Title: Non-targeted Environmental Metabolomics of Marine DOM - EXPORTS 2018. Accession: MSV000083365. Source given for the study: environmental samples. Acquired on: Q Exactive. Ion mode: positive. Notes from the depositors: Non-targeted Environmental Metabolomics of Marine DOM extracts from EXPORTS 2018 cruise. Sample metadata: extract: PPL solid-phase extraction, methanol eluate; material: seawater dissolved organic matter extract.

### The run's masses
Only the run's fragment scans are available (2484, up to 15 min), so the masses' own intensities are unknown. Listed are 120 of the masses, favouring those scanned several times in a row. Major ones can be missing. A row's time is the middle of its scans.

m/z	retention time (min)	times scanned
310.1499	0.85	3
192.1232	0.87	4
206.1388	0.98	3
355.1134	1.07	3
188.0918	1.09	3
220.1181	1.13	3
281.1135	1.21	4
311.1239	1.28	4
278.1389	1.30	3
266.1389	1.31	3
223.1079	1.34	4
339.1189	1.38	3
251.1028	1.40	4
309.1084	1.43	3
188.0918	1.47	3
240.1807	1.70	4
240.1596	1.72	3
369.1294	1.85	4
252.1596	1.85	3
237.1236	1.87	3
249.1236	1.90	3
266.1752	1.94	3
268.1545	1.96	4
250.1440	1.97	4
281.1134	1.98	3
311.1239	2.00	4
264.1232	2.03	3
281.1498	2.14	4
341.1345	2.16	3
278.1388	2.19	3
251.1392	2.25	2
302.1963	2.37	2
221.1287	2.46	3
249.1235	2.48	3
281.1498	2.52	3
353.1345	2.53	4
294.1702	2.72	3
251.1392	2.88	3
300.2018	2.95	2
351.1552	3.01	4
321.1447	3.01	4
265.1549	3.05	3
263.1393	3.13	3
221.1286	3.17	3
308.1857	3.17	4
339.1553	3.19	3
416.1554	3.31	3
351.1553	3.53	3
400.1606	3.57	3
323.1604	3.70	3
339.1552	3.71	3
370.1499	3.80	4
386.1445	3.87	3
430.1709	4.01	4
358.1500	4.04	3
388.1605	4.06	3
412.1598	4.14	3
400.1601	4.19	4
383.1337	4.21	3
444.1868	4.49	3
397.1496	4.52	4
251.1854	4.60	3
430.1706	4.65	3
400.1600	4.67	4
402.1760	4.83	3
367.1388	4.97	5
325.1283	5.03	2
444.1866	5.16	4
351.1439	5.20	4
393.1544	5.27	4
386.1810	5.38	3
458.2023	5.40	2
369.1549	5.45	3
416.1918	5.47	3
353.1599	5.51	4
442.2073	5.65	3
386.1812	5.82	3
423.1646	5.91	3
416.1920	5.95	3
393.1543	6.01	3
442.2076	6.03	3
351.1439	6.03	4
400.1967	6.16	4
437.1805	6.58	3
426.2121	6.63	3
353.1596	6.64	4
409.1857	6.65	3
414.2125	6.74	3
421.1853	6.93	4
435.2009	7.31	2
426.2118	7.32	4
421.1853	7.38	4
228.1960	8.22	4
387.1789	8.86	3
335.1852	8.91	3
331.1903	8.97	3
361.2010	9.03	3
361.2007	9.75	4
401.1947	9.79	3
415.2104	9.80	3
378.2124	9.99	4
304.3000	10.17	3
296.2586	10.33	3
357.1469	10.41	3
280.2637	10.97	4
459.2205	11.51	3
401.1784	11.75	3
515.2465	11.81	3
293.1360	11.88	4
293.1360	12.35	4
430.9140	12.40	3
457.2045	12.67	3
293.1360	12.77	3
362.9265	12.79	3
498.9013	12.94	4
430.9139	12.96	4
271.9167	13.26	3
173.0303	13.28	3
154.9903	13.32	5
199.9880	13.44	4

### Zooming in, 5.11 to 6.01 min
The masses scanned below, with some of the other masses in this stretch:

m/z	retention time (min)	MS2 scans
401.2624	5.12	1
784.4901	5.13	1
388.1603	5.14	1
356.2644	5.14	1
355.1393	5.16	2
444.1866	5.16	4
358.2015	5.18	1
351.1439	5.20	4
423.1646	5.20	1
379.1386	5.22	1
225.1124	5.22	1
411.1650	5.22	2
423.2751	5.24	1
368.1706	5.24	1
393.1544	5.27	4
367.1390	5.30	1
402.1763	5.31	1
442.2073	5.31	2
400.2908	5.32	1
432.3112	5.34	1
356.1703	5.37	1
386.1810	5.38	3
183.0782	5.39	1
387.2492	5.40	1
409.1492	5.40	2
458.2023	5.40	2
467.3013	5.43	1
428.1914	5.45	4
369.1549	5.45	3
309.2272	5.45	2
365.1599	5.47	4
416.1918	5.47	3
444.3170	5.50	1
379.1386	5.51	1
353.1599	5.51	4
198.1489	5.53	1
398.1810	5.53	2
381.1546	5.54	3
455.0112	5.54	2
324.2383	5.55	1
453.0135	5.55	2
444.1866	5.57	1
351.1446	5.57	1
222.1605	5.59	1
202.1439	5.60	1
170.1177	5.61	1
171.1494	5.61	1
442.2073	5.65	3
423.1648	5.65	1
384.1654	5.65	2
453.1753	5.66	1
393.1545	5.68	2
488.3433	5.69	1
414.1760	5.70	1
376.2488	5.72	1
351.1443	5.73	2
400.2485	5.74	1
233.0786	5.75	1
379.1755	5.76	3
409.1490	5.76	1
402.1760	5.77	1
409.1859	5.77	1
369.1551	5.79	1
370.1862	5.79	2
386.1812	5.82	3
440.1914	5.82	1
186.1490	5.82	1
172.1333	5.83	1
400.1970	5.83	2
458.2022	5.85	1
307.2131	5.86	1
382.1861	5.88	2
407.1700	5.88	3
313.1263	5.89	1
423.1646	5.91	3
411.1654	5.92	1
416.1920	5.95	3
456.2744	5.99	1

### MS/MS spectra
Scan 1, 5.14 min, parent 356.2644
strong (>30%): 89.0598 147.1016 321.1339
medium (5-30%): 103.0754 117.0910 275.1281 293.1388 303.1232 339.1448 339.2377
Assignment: C16H38NO7+; most likely C16H34O7 as [M+NH4]+. No structure assigned. Confidence 0.94.

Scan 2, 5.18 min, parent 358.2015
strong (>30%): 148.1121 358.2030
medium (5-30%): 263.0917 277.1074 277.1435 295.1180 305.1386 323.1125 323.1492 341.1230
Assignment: Small ions: 148.1121 C10H14N+. Formula candidates: C21H28NO4+ 0.35. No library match.

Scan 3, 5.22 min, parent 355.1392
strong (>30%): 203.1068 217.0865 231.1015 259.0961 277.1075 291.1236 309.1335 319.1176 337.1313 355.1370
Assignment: Peaks explained: 291.1236 C16H19O5+, 231.1015 C14H15O3+. C17H23O8+; most likely C17H22O8 as [M+H]+. No structure assigned. Confidence 0.96.

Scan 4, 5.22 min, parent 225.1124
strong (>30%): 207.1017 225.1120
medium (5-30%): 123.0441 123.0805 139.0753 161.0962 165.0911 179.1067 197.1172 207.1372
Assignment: Assigned ions: 207.1017 C12H15O3+, 179.1067 C11H15O2+, 161.0962 C11H13O+, 123.0441 C7H7O2+. C12H17O4+; most likely C12H16O4 as [M+H]+. No structure assigned. Confidence 0.87.

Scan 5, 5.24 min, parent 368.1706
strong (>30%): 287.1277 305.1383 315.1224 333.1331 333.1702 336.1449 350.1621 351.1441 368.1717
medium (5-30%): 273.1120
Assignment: Peaks explained: 351.1441 C18H23O7+, 333.1331 C18H21O6+. Ion formula C18H26NO7+; adduct and structure open. Confidence 1.00.

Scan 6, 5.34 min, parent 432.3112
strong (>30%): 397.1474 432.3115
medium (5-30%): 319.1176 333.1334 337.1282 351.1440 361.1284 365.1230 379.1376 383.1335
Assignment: Formula: undetermined. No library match.

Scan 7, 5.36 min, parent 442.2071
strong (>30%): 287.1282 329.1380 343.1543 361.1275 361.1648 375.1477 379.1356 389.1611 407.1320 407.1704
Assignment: Fragment formulas: 407.1704 C21H27O8+, 361.1648 C20H25O6+, 361.1275 C19H21O7+, 343.1543 C20H23O5+, 329.1380 C19H21O5+. C21H32NO9+; most likely C21H28O9 as [M+NH4]+. No structure assigned. Confidence 0.98.

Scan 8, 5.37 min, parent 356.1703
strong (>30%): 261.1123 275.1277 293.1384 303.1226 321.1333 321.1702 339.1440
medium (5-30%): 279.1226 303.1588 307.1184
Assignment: Fragment formulas: 339.1440 C17H23O7+, 321.1333 C17H21O6+. C17H26NO7+; most likely C17H22O7 as [M+NH4]+. No structure assigned. Confidence 0.96.

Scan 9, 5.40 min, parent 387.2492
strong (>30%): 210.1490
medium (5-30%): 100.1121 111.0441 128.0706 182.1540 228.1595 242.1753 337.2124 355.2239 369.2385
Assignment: C19H35N2O6+; most likely C19H34N2O6 as [M+H]+. No structure assigned. Confidence 0.97.

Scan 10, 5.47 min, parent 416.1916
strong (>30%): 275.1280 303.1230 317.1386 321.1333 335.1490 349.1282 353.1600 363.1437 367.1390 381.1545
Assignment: Fragments: 381.1545 C19H25O8+, 363.1437 C19H23O7+. Ion formula C19H30NO9+; adduct and structure open. Confidence 1.00.

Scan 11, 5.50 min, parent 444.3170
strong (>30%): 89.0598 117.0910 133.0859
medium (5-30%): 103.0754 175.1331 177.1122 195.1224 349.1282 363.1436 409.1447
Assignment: Assigned product ions: 133.0859 C6H13O3+, 117.0910 C6H13O2+, 89.0598 C4H9O2+. C20H46NO9+; most likely C20H42O9 as [M+NH4]+. No structure assigned. Confidence 0.96.

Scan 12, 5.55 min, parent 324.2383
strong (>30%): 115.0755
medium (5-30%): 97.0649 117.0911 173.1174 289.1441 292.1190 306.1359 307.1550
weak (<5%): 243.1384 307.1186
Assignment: Best ion formula, uncertain: C15H34NO6+. The call may need more than this one scan. Confidence 0.69.

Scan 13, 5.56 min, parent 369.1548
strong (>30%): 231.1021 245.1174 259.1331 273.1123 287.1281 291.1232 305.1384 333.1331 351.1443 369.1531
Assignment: Assigned product ions: 351.1443 C18H23O7+, 305.1384 C17H21O5+, 291.1232 C16H19O5+, 245.1174 C15H17O3+. C18H25O8+; most likely C18H24O8 as [M+H]+. No structure assigned. Confidence 0.91.

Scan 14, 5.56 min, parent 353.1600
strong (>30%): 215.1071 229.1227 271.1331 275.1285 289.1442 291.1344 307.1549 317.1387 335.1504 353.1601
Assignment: Mass differences fit H2O to 335.1504, 2 H2O to 317.1387, CH2O2 to 307.1549, CH2O2 + H2O to 289.1442. Assigned ions: 317.1387 C18H21O5+, 289.1442 C17H21O4+, 229.1227 C15H17O2+. Best ion formula, uncertain: C18H25O7+. Confidence 0.81.

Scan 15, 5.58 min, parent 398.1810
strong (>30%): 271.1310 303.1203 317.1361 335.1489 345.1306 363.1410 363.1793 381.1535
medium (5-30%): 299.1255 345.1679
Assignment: Mass differences fit NH3 to 381.1535. Ion formula C19H28NO8+; adduct and structure open. Another ion of the same compound would help confirm this.

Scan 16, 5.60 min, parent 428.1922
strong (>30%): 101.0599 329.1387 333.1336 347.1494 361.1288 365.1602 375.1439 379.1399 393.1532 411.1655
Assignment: Mass differences fit NH3 to 411.1655. Assigned ions: 379.1399 C19H23O8+, 375.1439 C20H23O7+, 365.1602 C19H25O7+, 361.1288 C19H21O7+, 347.1494 C19H23O6+, 333.1336 C18H21O6+. C20H30NO9+; most likely C20H26O9 as [M+NH4]+. No structure assigned. Confidence 0.98.

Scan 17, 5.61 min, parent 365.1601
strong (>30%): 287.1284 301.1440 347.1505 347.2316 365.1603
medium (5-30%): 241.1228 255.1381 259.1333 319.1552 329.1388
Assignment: Mass differences fit H2O to 347.1505, 2 H2O to 329.1388, CH2O2 to 319.1552, CH2O2 + H2O to 301.1440. C19H25O7+; most likely C19H24O7 as [M+H]+. No structure assigned. Confidence 0.89.

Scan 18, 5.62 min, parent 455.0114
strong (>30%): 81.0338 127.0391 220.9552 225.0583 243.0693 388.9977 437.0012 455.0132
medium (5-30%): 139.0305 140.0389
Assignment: Mass differences fit H2O to 437.0012. Small ions: 127.0391 C6H7O3+, 81.0338 C5H5O+. Formula: undetermined. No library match.

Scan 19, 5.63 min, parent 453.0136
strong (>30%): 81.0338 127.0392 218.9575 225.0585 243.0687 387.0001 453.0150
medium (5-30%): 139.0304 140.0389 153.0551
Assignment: Small ions: 153.0551 C8H9O3+, 127.0392 C6H7O3+, 81.0338 C5H5O+. Formula: undetermined. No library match.

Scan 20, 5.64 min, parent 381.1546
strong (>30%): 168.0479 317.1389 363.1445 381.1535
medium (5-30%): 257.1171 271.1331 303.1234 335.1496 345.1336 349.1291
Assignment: Mass differences fit H2O to 363.1445, 2 H2O to 345.1336, CH2O2 to 335.1496, CH2O2 + H2O to 317.1389. C19H25O8+; most likely C19H24O8 as [M+H]+. No structure assigned. Confidence 0.85.

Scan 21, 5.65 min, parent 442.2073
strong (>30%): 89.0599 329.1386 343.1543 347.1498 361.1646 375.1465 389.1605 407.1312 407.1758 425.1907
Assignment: Fragments: 389.1605 C21H25O7+, 361.1646 C20H25O6+. C21H32NO9+; most likely C21H28O9 as [M+NH4]+. No structure assigned. Confidence 0.96.

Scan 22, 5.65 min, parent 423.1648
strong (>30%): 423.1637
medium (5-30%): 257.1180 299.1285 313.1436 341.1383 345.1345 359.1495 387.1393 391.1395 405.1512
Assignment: Mass differences fit CH4O to 391.1395, CH2O2 + H2O to 359.1495. Assigned ions: 359.1495 C20H23O6+, 345.1345 C19H21O6+. C21H27O9+; most likely C21H26O9 as [M+H]+. No structure assigned. Confidence 0.83.

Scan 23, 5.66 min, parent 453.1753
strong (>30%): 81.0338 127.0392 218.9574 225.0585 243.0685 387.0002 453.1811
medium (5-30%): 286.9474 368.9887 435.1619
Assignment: Small ions: 127.0392 C6H7O3+, 81.0338 C5H5O+. Formula: undetermined. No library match.

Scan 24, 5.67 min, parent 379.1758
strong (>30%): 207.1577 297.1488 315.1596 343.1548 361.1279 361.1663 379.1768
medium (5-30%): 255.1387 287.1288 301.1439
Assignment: Mass differences fit H2O to 361.1663, 2 H2O to 343.1548, CH2O2 + H2O to 315.1596. Assigned ions: 343.1548 C20H23O5+, 315.1596 C19H23O4+, 301.1439 C18H21O4+, 297.1488 C19H21O3+. C20H27O7+; most likely C20H26O7 as [M+H]+. No structure assigned. Confidence 0.88.

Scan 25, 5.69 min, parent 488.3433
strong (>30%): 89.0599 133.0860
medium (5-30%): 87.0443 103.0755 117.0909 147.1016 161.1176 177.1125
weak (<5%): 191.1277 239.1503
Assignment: Peaks explained: 147.1016 C7H15O3+, 133.0860 C6H13O3+, 103.0755 C5H11O2+, 89.0599 C4H9O2+. C22H50NO10+; most likely C22H46O10 as [M+NH4]+. No structure assigned. Confidence 0.96.

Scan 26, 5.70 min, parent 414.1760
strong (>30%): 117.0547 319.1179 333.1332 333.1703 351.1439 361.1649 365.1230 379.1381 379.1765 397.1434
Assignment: Mass differences fit H2O + NH3 to 379.1381. Assigned product ions: 379.1381 C19H23O8+, 351.1439 C18H23O7+, 117.0547 C5H9O3+. C19H28NO9+; most likely C19H24O9 as [M+NH4]+. No structure assigned. Confidence 0.98.

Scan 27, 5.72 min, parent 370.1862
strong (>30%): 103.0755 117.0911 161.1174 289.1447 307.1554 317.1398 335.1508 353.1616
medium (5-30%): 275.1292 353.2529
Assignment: Assigned product ions: 161.1174 C8H17O3+, 117.0911 C6H13O2+, 103.0755 C5H11O2+. C18H28NO7+; most likely C18H24O7 as [M+NH4]+. No structure assigned.

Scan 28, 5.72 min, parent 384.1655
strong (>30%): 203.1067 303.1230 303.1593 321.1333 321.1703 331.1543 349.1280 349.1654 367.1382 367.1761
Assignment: Mass differences fit NH3 to 367.1382, H2O + NH3 to 349.1280. Fragment formulas: 367.1382 C18H23O8+, 349.1280 C18H21O7+, 321.1333 C17H21O6+, 303.1230 C17H19O5+, 203.1067 C13H15O2+. C18H26NO8+; most likely C18H22O8 as [M+NH4]+. No structure assigned. Confidence 0.97.

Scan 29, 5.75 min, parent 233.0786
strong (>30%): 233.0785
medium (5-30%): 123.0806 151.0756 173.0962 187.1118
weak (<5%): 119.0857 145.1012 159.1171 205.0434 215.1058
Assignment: Assigned ions: 151.0756 C9H11O2+, 123.0806 C8H11O+, 119.0857 C9H11+. C11H14NaO4+; most likely C11H14O4 as [M+Na]+. No structure assigned. Confidence 0.77.

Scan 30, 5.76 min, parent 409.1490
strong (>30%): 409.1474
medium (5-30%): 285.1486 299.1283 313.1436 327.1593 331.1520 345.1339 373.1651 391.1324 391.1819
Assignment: Mass differences fit CH2O2 + H2O to 345.1339. Fragment formulas: 345.1339 C19H21O6+, 299.1283 C18H19O4+. C20H25O9+; most likely C20H24O9 as [M+H]+. No structure assigned. Confidence 0.76.

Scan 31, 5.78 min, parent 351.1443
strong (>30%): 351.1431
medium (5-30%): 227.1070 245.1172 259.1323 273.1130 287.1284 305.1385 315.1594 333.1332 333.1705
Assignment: Mass differences fit H2O to 333.1332, CH2O2 to 305.1385, CH2O2 + H2O to 287.1284. Fragment formulas: 333.1332 C18H21O6+, 305.1385 C17H21O5+, 287.1284 C17H19O4+. C18H23O7+; most likely C18H22O7 as [M+H]+. No structure assigned. Confidence 0.87.

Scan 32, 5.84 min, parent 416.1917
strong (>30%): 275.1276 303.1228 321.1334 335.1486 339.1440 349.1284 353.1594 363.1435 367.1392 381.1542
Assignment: Peaks explained: 381.1542 C19H25O8+, 367.1392 C18H23O8+, 321.1334 C17H21O6+. C19H30NO9+; most likely C19H26O9 as [M+NH4]+. No structure assigned. Confidence 0.96.

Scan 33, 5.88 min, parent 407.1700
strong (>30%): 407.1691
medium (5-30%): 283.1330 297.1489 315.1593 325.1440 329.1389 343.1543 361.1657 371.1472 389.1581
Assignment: Mass differences fit CH2O2 to 361.1657, CH2O2 + H2O to 343.1543. Assigned product ions: 361.1657 C20H25O6+, 343.1543 C20H23O5+, 329.1389 C19H21O5+, 325.1440 C20H21O4+, 315.1593 C19H23O4+, 283.1330 C18H19O3+. C21H27O8+; most likely C21H26O8 as [M+H]+. No structure assigned. Confidence 0.75.

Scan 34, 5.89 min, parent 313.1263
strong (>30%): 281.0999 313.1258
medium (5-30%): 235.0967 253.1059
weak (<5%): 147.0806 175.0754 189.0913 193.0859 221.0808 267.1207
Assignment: Mass differences fit CH4O to 281.0999. Formula candidates: C13H22NaO7+ 0.43; C19H21O2S+ 0.10. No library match.

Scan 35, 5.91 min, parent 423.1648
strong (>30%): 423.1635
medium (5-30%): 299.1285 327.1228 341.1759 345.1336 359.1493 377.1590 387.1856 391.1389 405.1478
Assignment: Mass differences fit CH4O to 391.1389, CH2O2 to 377.1590, CH2O2 + H2O to 359.1493. Fragment formulas: 391.1389 C20H23O8+, 377.1590 C20H25O7+, 359.1493 C20H23O6+, 345.1336 C19H21O6+, 327.1228 C19H19O5+, 299.1285 C18H19O4+. Best ion formula, uncertain: C21H27O9+. Confidence 0.81.

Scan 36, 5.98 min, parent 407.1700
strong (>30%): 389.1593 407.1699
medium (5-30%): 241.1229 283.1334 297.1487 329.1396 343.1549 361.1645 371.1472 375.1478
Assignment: Mass differences fit H2O to 389.1593, CH2O2 to 361.1645, CH2O2 + H2O to 343.1549. Assigned product ions: 389.1593 C21H25O7+, 343.1549 C20H23O5+, 283.1334 C18H19O3+. C21H27O8+; most likely C21H26O8 as [M+H]+. No structure assigned. Confidence 0.78.
Structure candidates for C21H26O8 [M+H]+, most likely first:
  CC1=CC(=O)C(O)C2(C)C1CC1OC(=O)CC3(O)C4(C)OCC13C2C(=CO)C4O 0.06
  Ailantinol A, COC(=O)C(C)C1CC(=O)OC2CC3C(C)=CC(=O)C(O)C3(C)C3C(=O)OCC213 0.05
  C=C1C(O)C2(O)OCC34C(CC5C(C)=CC(=O)C(O)C5(C)C23)OC(=O)C(OC)C14 0.04
  none of these 0.85

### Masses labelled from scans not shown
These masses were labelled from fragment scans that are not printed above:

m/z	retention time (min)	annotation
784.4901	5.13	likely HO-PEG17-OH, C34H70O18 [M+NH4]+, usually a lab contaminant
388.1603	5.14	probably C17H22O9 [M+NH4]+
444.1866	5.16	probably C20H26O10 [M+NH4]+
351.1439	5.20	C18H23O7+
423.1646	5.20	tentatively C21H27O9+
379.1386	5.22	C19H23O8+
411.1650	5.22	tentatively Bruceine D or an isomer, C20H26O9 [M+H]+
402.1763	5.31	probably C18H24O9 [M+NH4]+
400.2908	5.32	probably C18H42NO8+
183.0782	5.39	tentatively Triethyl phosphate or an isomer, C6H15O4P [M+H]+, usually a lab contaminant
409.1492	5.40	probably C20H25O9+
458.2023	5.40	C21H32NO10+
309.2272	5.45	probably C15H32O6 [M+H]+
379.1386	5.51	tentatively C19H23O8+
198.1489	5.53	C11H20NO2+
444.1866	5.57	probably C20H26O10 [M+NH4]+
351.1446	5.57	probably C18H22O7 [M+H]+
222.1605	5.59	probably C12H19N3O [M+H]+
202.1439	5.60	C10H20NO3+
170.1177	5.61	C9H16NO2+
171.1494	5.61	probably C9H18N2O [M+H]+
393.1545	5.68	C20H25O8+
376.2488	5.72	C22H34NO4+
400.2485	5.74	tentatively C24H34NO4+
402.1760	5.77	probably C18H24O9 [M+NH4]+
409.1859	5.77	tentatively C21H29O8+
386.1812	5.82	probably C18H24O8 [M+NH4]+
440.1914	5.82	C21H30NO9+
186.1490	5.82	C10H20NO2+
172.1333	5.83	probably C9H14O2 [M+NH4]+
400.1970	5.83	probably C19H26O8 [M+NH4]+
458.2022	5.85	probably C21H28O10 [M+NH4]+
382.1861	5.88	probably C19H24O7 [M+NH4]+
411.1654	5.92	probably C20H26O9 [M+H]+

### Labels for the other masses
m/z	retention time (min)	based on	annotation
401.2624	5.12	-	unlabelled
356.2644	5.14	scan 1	probably C16H34O7 [M+NH4]+
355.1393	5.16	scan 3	probably C17H22O8 [M+H]+
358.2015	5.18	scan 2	unlabelled
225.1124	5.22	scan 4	probably C12H16O4 [M+H]+
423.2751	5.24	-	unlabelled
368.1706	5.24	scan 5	C18H26NO7+
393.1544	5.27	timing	probably [M+H-H2O]+ of the molecule that gives 411.1650 (tentatively Bruceine D or an isomer)
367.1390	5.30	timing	probably [M+H-H2O]+ of the molecule that gives 402.1763 (C18H24O9)
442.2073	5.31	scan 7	probably C21H28O9 [M+NH4]+
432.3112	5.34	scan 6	unlabelled
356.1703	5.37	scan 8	probably C17H22O7 [M+NH4]+
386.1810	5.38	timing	probably [M+NH4]+ of the molecule that gives 369.1549 (C18H24O8)
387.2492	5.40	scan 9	probably C19H34N2O6 [M+H]+
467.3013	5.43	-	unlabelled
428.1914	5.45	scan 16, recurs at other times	probably C20H26O9 [M+NH4]+ (perhaps background, or a peak's tail)
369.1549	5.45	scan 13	probably C18H24O8 [M+H]+
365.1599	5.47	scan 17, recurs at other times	probably C19H24O7 [M+H]+ (perhaps background, or a peak's tail)
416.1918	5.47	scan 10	C19H30NO9+
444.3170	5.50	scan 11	probably C20H42O9 [M+NH4]+
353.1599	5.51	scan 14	tentatively C18H25O7+
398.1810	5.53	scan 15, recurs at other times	probably C19H28NO8+ (perhaps background, or a peak's tail)
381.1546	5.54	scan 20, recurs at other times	probably C19H24O8 [M+H]+ (perhaps background, or a peak's tail)
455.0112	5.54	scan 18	unlabelled
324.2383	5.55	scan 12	tentatively C15H34NO6+
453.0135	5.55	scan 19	unlabelled
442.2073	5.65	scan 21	probably C21H28O9 [M+NH4]+
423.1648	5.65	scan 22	probably C21H26O9 [M+H]+
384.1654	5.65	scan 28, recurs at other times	probably C18H22O8 [M+NH4]+ (perhaps background, or a peak's tail)
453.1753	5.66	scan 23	unlabelled
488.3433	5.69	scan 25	probably C22H46O10 [M+NH4]+
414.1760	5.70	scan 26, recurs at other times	probably C19H24O9 [M+NH4]+ (perhaps background, or a peak's tail)
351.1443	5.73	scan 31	probably C18H22O7 [M+H]+
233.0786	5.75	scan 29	probably C11H14O4 [M+Na]+
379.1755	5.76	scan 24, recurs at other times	probably C20H26O7 [M+H]+ (perhaps background, or a peak's tail)
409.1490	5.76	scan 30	probably C20H24O9 [M+H]+
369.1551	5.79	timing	probably [M+H]+ of the molecule that gives 386.1812 (C18H24O8)
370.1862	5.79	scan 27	probably C18H24O7 [M+NH4]+
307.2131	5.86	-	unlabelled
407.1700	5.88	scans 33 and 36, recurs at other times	probably C21H26O8 [M+H]+ (perhaps background, or a peak's tail)
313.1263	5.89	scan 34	unlabelled
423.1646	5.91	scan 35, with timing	probably [M+H-H2O]+ of the molecule that gives 458.2022 (C21H28O10)
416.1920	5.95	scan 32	probably C19H26O9 [M+NH4]+
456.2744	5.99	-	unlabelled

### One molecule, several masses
- At 5.22 min, 2 masses probably come from one molecule, tentatively Bruceine D or an isomer (C20H26O9): 411.1650 [M+H]+ and 393.1544 [M+H-H2O]+.
- At 5.31 min, 2 masses probably come from one molecule, C18H24O9: 402.1763 [M+NH4]+ and 367.1390 [M+H-H2O]+.
- At 5.45 min, 2 masses probably come from one molecule, C18H24O8: 369.1549 [M+H]+ and 386.1810 [M+NH4]+.
- At 5.82 min, 2 masses probably come from one molecule, C18H24O8: 386.1812 [M+NH4]+ and 369.1551 [M+H]+.
- At 5.85 min, 2 masses probably come from one molecule, C21H28O10: 458.2022 [M+NH4]+ and 423.1646 [M+H-H2O]+.